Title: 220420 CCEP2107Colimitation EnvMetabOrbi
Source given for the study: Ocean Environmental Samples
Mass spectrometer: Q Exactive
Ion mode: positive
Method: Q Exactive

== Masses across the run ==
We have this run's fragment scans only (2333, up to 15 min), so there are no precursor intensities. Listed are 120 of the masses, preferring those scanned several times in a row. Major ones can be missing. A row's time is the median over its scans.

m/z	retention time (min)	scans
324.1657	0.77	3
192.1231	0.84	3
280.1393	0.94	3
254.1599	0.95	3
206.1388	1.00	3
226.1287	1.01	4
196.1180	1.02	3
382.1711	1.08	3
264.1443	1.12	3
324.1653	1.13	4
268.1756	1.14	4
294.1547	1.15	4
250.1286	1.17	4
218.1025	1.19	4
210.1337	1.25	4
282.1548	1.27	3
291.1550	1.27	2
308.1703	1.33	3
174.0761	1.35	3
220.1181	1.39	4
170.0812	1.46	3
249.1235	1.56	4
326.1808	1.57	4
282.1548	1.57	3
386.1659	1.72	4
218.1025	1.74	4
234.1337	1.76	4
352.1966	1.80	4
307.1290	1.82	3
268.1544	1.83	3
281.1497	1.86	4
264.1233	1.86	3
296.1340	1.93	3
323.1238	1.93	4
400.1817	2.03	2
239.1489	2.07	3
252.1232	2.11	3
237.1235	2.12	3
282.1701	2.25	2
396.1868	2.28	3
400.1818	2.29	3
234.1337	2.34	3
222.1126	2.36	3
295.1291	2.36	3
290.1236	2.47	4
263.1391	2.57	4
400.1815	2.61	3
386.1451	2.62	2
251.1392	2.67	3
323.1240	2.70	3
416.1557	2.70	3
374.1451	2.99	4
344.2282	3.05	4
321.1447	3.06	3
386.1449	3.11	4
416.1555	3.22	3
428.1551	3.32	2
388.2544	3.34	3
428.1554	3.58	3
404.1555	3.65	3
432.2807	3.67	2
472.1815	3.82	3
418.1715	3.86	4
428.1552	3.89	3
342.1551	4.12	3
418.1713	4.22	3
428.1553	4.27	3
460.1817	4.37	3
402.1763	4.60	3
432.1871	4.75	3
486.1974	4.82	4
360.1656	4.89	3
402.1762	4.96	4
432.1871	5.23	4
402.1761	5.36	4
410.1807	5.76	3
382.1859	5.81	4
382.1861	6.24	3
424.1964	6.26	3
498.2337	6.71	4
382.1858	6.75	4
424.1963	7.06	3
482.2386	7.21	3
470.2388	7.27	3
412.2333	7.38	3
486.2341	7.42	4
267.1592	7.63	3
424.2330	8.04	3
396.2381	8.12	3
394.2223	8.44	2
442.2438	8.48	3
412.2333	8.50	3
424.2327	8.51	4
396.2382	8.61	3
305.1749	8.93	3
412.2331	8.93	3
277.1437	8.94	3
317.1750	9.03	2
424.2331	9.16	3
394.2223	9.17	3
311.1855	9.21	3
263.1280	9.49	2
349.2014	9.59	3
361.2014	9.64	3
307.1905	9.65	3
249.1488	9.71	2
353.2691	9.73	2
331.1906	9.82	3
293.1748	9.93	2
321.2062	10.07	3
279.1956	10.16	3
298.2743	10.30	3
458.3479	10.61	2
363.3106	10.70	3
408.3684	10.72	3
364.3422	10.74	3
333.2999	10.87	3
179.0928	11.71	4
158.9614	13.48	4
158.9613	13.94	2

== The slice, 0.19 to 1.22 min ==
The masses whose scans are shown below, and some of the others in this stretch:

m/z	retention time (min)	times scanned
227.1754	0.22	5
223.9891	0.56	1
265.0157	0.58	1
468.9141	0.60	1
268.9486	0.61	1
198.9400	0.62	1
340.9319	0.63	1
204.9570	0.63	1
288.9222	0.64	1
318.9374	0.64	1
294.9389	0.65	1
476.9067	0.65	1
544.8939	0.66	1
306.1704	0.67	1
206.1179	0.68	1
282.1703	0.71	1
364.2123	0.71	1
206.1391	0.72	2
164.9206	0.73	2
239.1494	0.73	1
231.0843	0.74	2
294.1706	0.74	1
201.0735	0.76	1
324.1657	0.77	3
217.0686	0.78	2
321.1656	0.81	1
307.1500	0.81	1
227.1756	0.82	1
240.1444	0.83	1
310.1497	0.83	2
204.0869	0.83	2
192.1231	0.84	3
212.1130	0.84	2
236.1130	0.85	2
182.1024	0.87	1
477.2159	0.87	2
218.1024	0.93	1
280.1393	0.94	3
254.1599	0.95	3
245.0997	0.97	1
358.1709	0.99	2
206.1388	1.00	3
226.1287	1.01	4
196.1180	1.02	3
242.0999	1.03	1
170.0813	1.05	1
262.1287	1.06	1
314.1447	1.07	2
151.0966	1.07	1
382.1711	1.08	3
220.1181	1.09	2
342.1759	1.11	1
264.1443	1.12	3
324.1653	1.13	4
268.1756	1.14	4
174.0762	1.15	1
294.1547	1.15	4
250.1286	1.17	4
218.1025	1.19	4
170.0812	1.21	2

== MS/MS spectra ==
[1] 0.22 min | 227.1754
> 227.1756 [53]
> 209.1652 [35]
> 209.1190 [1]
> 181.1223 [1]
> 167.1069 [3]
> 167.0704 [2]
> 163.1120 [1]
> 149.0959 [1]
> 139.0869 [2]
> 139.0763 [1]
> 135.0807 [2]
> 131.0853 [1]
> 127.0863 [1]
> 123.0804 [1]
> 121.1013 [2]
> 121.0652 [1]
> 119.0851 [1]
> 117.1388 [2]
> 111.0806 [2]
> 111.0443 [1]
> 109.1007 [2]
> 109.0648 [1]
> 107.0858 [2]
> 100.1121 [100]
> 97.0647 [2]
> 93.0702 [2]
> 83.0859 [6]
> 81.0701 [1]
Composition C12H23N2O2+; not identified further. Confidence 1.00.
Peak assignments: 227.1756 precursor; 209.1652 C12H21N2O+; 100.1121 C6H14N+; 83.0859 C6H11+

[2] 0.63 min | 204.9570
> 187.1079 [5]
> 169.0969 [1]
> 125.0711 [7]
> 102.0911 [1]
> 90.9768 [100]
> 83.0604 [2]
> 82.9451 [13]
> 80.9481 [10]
Likely inorganic or metal-containing ion. Confidence 0.80.

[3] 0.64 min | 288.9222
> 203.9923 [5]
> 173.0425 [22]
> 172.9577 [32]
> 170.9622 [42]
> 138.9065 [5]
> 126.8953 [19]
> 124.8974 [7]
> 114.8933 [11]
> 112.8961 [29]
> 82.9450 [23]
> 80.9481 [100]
Likely inorganic or metal-containing ion. A better scan would help confirm this. Confidence 0.78.

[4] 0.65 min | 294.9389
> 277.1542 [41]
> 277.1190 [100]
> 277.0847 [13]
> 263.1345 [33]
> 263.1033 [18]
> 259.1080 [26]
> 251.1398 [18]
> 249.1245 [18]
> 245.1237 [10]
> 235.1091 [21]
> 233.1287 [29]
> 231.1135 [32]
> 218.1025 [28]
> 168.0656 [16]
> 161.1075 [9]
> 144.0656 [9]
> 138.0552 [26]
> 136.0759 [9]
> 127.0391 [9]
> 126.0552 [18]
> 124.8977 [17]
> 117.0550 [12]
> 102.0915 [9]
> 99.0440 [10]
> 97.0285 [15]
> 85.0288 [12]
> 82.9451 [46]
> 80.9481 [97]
Likely salt cluster ion. A better scan would help confirm this. Confidence 0.78.

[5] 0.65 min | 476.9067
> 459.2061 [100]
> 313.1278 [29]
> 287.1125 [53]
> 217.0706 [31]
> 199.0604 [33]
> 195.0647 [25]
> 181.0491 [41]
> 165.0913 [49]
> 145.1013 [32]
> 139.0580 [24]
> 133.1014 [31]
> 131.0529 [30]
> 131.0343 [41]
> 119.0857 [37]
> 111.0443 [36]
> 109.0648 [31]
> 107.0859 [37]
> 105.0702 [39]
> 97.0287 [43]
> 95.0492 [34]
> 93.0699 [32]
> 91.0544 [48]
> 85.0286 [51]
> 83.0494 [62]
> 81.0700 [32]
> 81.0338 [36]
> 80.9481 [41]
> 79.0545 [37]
Likely inorganic or metal-containing ion. A better scan would help confirm this. Confidence 0.78.

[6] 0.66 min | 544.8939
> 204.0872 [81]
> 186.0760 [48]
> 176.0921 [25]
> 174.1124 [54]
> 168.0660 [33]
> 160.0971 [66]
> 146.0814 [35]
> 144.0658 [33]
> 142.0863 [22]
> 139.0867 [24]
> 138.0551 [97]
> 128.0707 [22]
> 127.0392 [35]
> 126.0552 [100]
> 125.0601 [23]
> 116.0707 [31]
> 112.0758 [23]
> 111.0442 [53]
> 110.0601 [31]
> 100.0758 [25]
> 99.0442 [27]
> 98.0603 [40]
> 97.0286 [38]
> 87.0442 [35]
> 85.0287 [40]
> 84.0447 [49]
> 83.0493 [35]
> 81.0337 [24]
Likely inorganic or metal-containing ion. A better scan would help confirm this. Confidence 0.78.

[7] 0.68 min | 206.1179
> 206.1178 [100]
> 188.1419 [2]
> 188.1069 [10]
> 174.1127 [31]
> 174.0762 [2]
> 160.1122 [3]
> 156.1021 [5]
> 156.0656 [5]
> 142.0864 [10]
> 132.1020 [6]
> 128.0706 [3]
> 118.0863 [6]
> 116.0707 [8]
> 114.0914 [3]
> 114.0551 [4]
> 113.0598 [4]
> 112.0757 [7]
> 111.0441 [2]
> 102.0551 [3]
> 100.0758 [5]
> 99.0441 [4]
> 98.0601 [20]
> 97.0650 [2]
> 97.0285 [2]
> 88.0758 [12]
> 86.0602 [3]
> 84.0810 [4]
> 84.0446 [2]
Best ion formula, uncertain: C12H16NO2+. Confidence 0.81.
Peak assignments: 206.1178 precursor; 188.1069 C12H14NO+; 160.1122 C11H14N+; 156.1021 C8H14NO2+; 142.0864 C7H12NO2+; 128.0706 C6H10NO2+; 118.0863 C5H12NO2+; 116.0707 C5H10NO2+; 114.0914 C6H12NO+; 114.0551 C5H8NO2+; 113.0598 C6H9O2+; 112.0757 C6H10NO+; 111.0441 C6H7O2+; 102.0551 C4H8NO2+; 100.0758 C5H10NO+; 99.0441 C5H7O2+; 98.0601 C5H8NO+; 97.0650 C6H9O+; 97.0285 C5H5O2+; 88.0758 C4H10NO+; 86.0602 C4H8NO+; 84.0810 C5H10N+; 84.0446 C4H6NO+

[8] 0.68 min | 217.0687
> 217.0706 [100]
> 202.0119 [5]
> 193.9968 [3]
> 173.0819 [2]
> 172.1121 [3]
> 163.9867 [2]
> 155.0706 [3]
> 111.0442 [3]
Best ion formula, uncertain: C7H14NaO6+. A better scan would help confirm this.

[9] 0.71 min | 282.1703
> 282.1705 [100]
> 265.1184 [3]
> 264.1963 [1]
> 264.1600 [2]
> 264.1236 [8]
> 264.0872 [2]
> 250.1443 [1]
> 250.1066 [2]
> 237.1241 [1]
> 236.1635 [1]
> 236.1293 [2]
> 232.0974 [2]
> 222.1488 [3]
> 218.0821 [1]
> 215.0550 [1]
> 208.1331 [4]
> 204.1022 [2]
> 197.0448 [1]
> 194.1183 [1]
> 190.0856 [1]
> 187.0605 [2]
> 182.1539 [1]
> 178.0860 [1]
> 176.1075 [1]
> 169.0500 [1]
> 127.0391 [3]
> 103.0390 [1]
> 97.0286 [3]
Composition C15H24NO4+; not identified further. Confidence 0.98.
Peak assignments: 282.1705 precursor; 264.1600 C15H22NO3+; 250.1443 C14H20NO3+; 236.1293 C13H18NO3+; 222.1488 C13H20NO2+; 208.1331 C12H18NO2+; 204.1022 C12H14NO2+; 194.1183 C11H16NO2+; 182.1539 C11H20NO+; 178.0860 C10H12NO2+; 176.1075 C11H14NO+; 169.0500 C8H9O4+; 127.0391 C6H7O3+; 103.0390 C4H7O3+; 97.0286 C5H5O2+

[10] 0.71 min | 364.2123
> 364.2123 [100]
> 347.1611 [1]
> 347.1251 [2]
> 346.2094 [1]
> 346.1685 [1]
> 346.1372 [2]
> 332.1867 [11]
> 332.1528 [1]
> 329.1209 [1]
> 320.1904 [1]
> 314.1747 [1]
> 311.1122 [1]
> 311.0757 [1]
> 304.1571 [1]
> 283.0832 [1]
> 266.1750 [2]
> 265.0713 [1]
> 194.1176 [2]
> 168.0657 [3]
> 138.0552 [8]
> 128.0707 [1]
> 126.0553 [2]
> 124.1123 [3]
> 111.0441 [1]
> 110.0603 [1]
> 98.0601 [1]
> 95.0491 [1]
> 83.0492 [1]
Likely formula C20H29NO5 ([M+H]+, ion C20H30NO5+). Confidence 0.84.
Peak assignments: 364.2123 precursor; 332.1867 C19H26NO4+; 314.1747 C19H24NO3+; 266.1750 C15H24NO3+; 194.1176 C11H16NO2+; 168.0657 C8H10NO3+; 138.0552 C7H8NO2+; 128.0707 C6H10NO2+; 126.0553 C6H8NO2+; 124.1123 C8H14N+; 111.0441 C6H7O2+; 110.0603 C6H8NO+; 98.0601 C5H8NO+; 95.0491 C6H7O+; 83.0492 C5H7O+

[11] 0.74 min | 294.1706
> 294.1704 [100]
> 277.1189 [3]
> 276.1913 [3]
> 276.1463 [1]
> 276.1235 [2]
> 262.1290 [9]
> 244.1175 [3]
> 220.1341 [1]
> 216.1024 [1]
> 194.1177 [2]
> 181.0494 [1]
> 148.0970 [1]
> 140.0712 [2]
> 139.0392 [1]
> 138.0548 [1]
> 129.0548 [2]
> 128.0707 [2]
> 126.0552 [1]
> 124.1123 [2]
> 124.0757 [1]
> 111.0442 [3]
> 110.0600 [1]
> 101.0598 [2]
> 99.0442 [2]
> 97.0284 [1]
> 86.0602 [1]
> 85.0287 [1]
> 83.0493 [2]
Composition C16H24NO4+; not identified further. A better scan would help confirm this. Confidence 0.97.
Peak assignments: 294.1704 precursor; 220.1341 C13H18NO2+; 216.1024 C13H14NO2+; 194.1177 C11H16NO2+; 181.0494 C9H9O4+; 148.0970 C6H14NO3+; 140.0712 C7H10NO2+; 139.0392 C7H7O3+; 138.0548 C7H8NO2+; 129.0548 C6H9O3+; 128.0707 C6H10NO2+; 126.0552 C6H8NO2+; 124.1123 C8H14N+; 124.0757 C7H10NO+; 111.0442 C6H7O2+; 110.0600 C6H8NO+; 101.0598 C5H9O2+; 99.0442 C5H7O2+; 97.0284 C5H5O2+; 86.0602 C4H8NO+; 85.0287 C4H5O2+; 83.0493 C5H7O+

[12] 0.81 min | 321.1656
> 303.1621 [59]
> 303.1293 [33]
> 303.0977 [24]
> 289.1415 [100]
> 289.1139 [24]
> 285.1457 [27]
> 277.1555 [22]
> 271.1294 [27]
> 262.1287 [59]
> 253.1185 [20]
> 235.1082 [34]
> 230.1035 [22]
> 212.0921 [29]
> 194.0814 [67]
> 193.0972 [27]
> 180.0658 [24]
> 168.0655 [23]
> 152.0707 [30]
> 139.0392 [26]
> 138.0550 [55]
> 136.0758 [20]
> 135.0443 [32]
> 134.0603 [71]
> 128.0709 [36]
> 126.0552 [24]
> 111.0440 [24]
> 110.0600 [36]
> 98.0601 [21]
Likely formula C13H24N2O7 ([M+H]+, ion C13H25N2O7+). Confidence 0.92.
Peak assignments: 285.1457 C13H21N2O5+; 271.1294 C12H19N2O5+; 262.1287 C11H20NO6+; 253.1185 C12H17N2O4+; 235.1082 C12H15N2O3+; 230.1035 C10H16NO5+; 212.0921 C10H14NO4+; 194.0814 C10H12NO3+; 193.0972 C10H13N2O2+; 168.0655 C8H10NO3+; 152.0707 C8H10NO2+; 139.0392 C7H7O3+; 138.0550 C7H8NO2+; 136.0758 C8H10NO+; 135.0443 C8H7O2+; 134.0603 C8H8NO+; 128.0709 C6H10NO2+; 126.0552 C6H8NO2+; 111.0440 C6H7O2+; 110.0600 C6H8NO+; 98.0601 C5H8NO+

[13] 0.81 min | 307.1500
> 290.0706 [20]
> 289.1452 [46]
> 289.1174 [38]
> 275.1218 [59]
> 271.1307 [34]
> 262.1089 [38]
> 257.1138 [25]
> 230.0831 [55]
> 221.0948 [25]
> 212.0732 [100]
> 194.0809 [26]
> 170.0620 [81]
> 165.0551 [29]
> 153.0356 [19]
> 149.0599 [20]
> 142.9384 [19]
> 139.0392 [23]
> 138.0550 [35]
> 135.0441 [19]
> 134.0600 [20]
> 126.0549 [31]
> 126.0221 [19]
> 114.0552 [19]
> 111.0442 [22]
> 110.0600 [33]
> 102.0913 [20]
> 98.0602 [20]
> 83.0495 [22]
Likely formula C12H22N2O7 ([M+H]+, ion C12H23N2O7+). A better scan would help confirm this. Confidence 0.84.
Peak assignments: 257.1138 C11H17N2O5+; 194.0809 C10H12NO3+; 165.0551 C9H9O3+; 149.0599 C9H9O2+; 139.0392 C7H7O3+; 138.0550 C7H8NO2+; 135.0441 C8H7O2+; 134.0600 C8H8NO+; 126.0549 C6H8NO2+; 114.0552 C5H8NO2+; 111.0442 C6H7O2+; 110.0600 C6H8NO+; 102.0913 C5H12NO+; 98.0602 C5H8NO+; 83.0495 C5H7O+

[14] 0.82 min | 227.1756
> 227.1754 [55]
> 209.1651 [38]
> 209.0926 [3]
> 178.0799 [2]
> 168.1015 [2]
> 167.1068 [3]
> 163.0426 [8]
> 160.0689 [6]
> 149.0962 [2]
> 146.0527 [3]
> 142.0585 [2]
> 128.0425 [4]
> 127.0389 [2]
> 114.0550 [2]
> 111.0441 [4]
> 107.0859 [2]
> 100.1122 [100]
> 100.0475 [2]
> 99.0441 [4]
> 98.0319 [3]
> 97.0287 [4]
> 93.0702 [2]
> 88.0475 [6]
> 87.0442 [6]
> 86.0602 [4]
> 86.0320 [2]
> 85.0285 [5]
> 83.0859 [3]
Composition C12H23N2O2+; not identified further. Confidence 0.98.
Peak assignments: 227.1754 precursor; 209.1651 C12H21N2O+; 100.1122 C6H14N+; 87.0442 C4H7O2+; 86.0602 C4H8NO+; 85.0285 C4H5O2+

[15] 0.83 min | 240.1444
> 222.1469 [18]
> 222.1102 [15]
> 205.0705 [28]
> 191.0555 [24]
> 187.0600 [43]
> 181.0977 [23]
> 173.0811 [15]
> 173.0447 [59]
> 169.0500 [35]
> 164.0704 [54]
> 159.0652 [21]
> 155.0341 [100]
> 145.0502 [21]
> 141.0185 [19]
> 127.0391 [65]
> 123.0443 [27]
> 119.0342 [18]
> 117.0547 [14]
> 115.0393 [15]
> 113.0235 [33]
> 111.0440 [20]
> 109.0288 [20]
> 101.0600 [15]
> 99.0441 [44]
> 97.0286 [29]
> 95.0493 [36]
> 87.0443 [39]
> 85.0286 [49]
Best ion formula, uncertain: C9H22NO6+. The call may need more than this one scan. Confidence 0.72.
Peak assignments: 173.0811 C8H13O4+; 159.0652 C7H11O4+; 145.0502 C6H9O4+; 127.0391 C6H7O3+; 123.0443 C7H7O2+; 119.0342 C4H7O4+; 117.0547 C5H9O3+; 115.0393 C5H7O3+; 113.0235 C5H5O3+; 111.0440 C6H7O2+; 109.0288 C6H5O2+; 101.0600 C5H9O2+; 99.0441 C5H7O2+; 97.0286 C5H5O2+; 95.0493 C6H7O+; 87.0443 C4H7O2+; 85.0286 C4H5O2+
Structure candidates for C9H18O6 [M+NH4]+, most likely first: 2-(hydroxymethyl)-6-propan-2-yloxyoxane-3,4,5-triol, CC(C)OC1OC(CO)C(O)C(O)C1O (0.24); 2-(hydroxymethyl)-6-propoxyoxane-3,4,5-triol, CCCOC1OC(CO)C(O)C(O)C1O (0.14); not listed (0.62)

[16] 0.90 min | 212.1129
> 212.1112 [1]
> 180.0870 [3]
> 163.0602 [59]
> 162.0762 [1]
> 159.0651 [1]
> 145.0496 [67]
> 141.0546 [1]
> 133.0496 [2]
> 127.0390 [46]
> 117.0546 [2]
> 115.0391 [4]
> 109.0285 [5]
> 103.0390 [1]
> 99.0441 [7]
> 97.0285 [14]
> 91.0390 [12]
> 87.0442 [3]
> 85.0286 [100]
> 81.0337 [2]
Tentatively Methyl beta-galactoside, COC1OC(CO)C(O)C(O)C1O or a related isomer (C7H14O6, [M+NH4]+). Confidence 0.51. Likely class: Organooxygen compounds.
Peak assignments: 212.1112 precursor; 163.0602 C6H11O5+; 145.0496 C6H9O4+; 127.0390 C6H7O3+; 109.0285 C6H5O2+; 99.0441 C5H7O2+; 97.0285 C5H5O2+; 91.0390 C3H7O3+; 85.0286 C4H5O2+

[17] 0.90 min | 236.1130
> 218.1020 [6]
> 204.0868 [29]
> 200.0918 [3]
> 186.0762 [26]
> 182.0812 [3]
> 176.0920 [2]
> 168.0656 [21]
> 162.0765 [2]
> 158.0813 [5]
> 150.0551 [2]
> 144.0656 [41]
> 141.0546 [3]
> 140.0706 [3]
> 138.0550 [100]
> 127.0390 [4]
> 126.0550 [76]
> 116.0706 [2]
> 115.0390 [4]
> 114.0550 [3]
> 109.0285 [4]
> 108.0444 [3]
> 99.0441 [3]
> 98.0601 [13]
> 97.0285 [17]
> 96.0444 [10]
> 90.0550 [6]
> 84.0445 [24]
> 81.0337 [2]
Likely Methyl 2-acetamido-2-deoxy-glucopyranoside, COC1OC(CO)C(O)C(O)C1NC(C)=O or a close isomer (C9H17NO6, [M+H]+). Confidence 0.78. Likely class: Organooxygen compounds.
Peak assignments: 218.1020 C9H16NO5+; 204.0868 C8H14NO5+; 186.0762 C8H12NO4+; 168.0656 C8H10NO3+; 158.0813 C7H12NO3+; 144.0656 C6H10NO3+; 138.0550 C7H8NO2+; 127.0390 C6H7O3+; 126.0550 C6H8NO2+; 115.0390 C5H7O3+; 98.0601 C5H8NO+; 97.0285 C5H5O2+; 96.0444 C5H6NO+; 90.0550 C3H8NO2+; 84.0445 C4H6NO+

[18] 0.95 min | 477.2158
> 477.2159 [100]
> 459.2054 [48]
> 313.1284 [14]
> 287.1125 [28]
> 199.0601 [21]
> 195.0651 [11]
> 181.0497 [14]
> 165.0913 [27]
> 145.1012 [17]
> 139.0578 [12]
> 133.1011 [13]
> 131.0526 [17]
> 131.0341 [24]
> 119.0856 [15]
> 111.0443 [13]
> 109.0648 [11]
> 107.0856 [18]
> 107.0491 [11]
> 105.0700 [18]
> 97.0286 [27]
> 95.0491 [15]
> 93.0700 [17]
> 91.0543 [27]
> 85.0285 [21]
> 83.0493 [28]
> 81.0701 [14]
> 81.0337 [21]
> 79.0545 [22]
Candidate ion formulas, none certain: C22H37O9S+ 0.35. Losses from the precursor: H2O to 459.2054. Fragments with one fitting formula: 165.0913 C10H13O2+, 145.1012 C11H13+, 133.1011 C10H13+, 131.0341 C5H7O4+, 119.0856 C9H11+, 111.0443 C6H7O2+, 109.0648 C7H9O+, 107.0856 C8H11+, 107.0491 C7H7O+, 105.0700 C8H9+, 97.0286 C5H5O2+, 95.0491 C6H7O+, 93.0700 C7H9+, 91.0543 C7H7+, 85.0285 C4H5O2+, 83.0493 C5H7O+, 81.0701 C6H9+, 81.0337 C5H5O+, 79.0545 C6H7+.

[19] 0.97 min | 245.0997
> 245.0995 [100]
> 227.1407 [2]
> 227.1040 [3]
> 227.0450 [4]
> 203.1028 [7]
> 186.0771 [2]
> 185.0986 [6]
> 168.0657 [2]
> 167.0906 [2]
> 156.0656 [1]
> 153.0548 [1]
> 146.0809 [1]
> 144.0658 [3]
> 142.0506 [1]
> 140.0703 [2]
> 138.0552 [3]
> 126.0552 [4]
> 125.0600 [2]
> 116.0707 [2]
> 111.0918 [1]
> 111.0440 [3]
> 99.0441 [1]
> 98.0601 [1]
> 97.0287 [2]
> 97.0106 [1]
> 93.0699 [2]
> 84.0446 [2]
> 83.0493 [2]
Best ion formula, uncertain: C9H18NaO6+. The call may need more than this one scan.

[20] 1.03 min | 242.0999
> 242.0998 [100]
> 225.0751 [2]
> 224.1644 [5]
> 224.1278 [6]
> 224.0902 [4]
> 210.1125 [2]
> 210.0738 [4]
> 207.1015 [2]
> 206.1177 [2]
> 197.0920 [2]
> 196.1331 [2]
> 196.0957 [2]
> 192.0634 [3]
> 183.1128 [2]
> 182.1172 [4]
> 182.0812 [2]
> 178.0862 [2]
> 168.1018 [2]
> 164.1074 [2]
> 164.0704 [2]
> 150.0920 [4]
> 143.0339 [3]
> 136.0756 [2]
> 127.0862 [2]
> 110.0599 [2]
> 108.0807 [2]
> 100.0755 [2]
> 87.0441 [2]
Likely formula C9H17NO5 ([M+Na]+, ion C9H17NNaO5+). Confidence 0.93. Likely class: Organooxygen compounds. Another ion of the same compound would help confirm this.
Peak assignments: 242.0998 precursor; 224.0902 C9H15NNaO4+; 210.0738 C8H13NNaO4+; 182.0812 C9H12NO3+; 168.1018 C9H14NO2+; 164.0704 C9H10NO2+; 150.0920 C9H12NO+; 143.0339 C6H7O4+; 136.0756 C8H10NO+; 110.0599 C6H8NO+; 108.0807 C7H10N+; 100.0755 C5H10NO+; 87.0441 C4H7O2+

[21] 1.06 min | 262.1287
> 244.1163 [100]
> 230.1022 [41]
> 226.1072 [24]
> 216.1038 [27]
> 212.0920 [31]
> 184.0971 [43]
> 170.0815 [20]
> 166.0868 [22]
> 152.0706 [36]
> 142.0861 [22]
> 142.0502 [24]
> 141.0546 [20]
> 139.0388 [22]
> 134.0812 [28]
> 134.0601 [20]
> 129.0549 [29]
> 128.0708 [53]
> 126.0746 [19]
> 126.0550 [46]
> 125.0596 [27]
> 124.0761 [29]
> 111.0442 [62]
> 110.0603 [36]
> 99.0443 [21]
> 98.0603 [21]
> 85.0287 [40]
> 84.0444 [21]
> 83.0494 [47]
Likely formula C11H19NO6 ([M+H]+, ion C11H20NO6+). Confidence 0.73.
Peak assignments: 230.1022 C10H16NO5+; 226.1072 C11H16NO4+; 212.0920 C10H14NO4+; 184.0971 C9H14NO3+; 170.0815 C8H12NO3+; 166.0868 C9H12NO2+; 152.0706 C8H10NO2+; 142.0861 C7H12NO2+; 142.0502 C6H8NO3+; 141.0546 C7H9O3+; 139.0388 C7H7O3+; 134.0812 C5H12NO3+; 134.0601 C8H8NO+; 129.0549 C6H9O3+; 128.0708 C6H10NO2+; 126.0550 C6H8NO2+; 125.0596 C7H9O2+; 124.0761 C7H10NO+; 111.0442 C6H7O2+; 110.0603 C6H8NO+; 99.0443 C5H7O2+; 98.0603 C5H8NO+; 85.0287 C4H5O2+; 84.0444 C4H6NO+; 83.0494 C5H7O+

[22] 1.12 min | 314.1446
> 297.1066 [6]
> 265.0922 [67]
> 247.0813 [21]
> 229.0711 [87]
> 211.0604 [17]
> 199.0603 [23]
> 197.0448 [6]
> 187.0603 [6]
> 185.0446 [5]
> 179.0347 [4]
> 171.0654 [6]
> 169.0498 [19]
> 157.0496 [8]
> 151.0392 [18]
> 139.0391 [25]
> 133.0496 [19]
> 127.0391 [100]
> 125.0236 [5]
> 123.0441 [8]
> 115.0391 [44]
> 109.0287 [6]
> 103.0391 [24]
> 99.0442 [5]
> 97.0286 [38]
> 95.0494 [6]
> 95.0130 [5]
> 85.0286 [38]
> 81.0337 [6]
Tentatively COC(=O)C1(OC)CC(O)C(O)C(C(O)C(O)CO)O1 or a related isomer (C11H20O9, [M+NH4]+). Confidence 0.50. Likely class: Organooxygen compounds.
Peak assignments: 265.0922 C10H17O8+; 247.0813 C10H15O7+; 229.0711 C10H13O6+; 211.0604 C10H11O5+; 199.0603 C9H11O5+; 197.0448 C9H9O5+; 187.0603 C8H11O5+; 185.0446 C8H9O5+; 171.0654 C8H11O4+; 169.0498 C8H9O4+; 157.0496 C7H9O4+; 151.0392 C8H7O3+; 139.0391 C7H7O3+; 133.0496 C5H9O4+; 127.0391 C6H7O3+; 125.0236 C6H5O3+; 123.0441 C7H7O2+; 115.0391 C5H7O3+; 109.0287 C6H5O2+; 103.0391 C4H7O3+; 99.0442 C5H7O2+; 97.0286 C5H5O2+; 95.0494 C6H7O+; 95.0130 C5H3O2+; 85.0286 C4H5O2+; 81.0337 C5H5O+
Structure candidates for C11H20O9 [M+NH4]+, most likely first: COC(=O)C1(OC)CC(O)C(O)C(C(O)C(O)CO)O1 (0.20); not listed (0.80)

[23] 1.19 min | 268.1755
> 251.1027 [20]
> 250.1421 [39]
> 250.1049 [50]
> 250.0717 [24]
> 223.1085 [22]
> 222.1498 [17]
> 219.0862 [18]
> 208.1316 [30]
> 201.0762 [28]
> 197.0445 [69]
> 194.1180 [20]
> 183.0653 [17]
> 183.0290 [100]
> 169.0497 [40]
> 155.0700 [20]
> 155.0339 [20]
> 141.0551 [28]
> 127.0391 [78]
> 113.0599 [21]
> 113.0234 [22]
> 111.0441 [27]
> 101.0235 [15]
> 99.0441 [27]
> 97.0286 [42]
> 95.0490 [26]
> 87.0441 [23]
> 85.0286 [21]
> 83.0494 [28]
Best ion formula, uncertain: C11H26NO6+. The call may need more than this one scan.

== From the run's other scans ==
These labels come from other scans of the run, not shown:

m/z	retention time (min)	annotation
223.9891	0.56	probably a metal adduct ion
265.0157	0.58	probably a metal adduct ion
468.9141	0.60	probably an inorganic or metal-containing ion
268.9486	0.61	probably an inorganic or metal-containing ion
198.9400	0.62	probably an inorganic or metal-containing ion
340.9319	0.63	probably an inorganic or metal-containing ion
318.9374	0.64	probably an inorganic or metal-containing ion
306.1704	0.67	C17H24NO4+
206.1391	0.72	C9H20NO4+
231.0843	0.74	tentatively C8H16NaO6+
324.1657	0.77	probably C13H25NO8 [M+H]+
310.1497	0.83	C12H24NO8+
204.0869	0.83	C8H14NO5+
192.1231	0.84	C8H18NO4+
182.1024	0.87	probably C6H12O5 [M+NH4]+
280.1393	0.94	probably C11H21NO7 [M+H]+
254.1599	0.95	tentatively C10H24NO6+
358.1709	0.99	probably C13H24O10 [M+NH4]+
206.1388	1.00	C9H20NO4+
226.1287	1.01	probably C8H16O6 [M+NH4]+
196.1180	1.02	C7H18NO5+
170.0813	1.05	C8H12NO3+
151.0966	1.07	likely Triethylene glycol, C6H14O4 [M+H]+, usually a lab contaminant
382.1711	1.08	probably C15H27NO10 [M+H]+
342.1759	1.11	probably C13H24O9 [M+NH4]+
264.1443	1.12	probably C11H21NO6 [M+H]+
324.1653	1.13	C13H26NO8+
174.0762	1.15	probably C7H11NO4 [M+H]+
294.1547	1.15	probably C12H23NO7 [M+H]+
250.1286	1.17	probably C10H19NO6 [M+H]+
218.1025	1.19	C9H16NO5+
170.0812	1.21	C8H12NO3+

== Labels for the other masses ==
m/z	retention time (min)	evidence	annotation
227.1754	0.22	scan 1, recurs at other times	C12H23N2O2+ (perhaps background, or a peak's tail)
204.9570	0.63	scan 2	probably an inorganic or metal-containing ion
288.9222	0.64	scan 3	probably an inorganic or metal-containing ion
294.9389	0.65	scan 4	probably a salt cluster ion
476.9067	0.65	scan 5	probably an inorganic or metal-containing ion
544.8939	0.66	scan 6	probably an inorganic or metal-containing ion
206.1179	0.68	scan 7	tentatively C12H16NO2+
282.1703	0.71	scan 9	C15H24NO4+
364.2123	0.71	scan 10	probably C20H29NO5 [M+H]+
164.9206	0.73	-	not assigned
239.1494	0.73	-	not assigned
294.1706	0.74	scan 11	probably C16H24NO4+
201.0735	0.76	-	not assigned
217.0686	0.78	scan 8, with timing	probably [M+Na]+ of the molecule that gives 212.1130 (tentatively Methyl beta-galactoside or an isomer)
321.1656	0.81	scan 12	probably C13H24N2O7 [M+H]+
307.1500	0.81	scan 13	probably C12H22N2O7 [M+H]+
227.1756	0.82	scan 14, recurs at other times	C12H23N2O2+ (perhaps background, or a peak's tail)
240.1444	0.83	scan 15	tentatively C9H22NO6+
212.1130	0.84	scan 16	tentatively Methyl beta-galactoside or an isomer, C7H14O6 [M+NH4]+
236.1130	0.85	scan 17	likely Methyl 2-acetamido-2-deoxy-glucopyranoside or an isomer, C9H17NO6 [M+H]+
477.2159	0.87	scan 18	not assigned
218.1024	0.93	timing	probably [M+H-H2O]+ of the molecule that gives 236.1130 (likely Methyl 2-acetamido-2-deoxy-glucopyranoside or an isomer)
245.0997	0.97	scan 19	tentatively C9H18NaO6+
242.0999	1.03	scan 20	probably C9H17NO5 [M+Na]+
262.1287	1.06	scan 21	probably C11H19NO6 [M+H]+
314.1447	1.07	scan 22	tentatively COC(=O)C1(OC)CC(O)C(O)C(C(O)C(O)CO)O1 or an isomer, C11H20O9 [M+NH4]+
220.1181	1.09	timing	probably [M+H]+ of the molecule that gives 242.0999 (C9H17NO5)
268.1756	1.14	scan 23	tentatively C11H26NO6+

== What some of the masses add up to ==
- At 0.84 min, 2 masses probably come from one molecule, tentatively Methyl beta-galactoside or an isomer (C7H14O6): 212.1130 [M+NH4]+ and 217.0686 [M+Na]+.
- At 0.85 min, 2 masses probably come from one molecule, likely Methyl 2-acetamido-2-deoxy-glucopyranoside or an isomer (C9H17NO6): 236.1130 [M+H]+ and 218.1024 [M+H-H2O]+.
- At 1.03 min, 2 masses probably come from one molecule, C9H17NO5: 242.0999 [M+Na]+ and 220.1181 [M+H]+.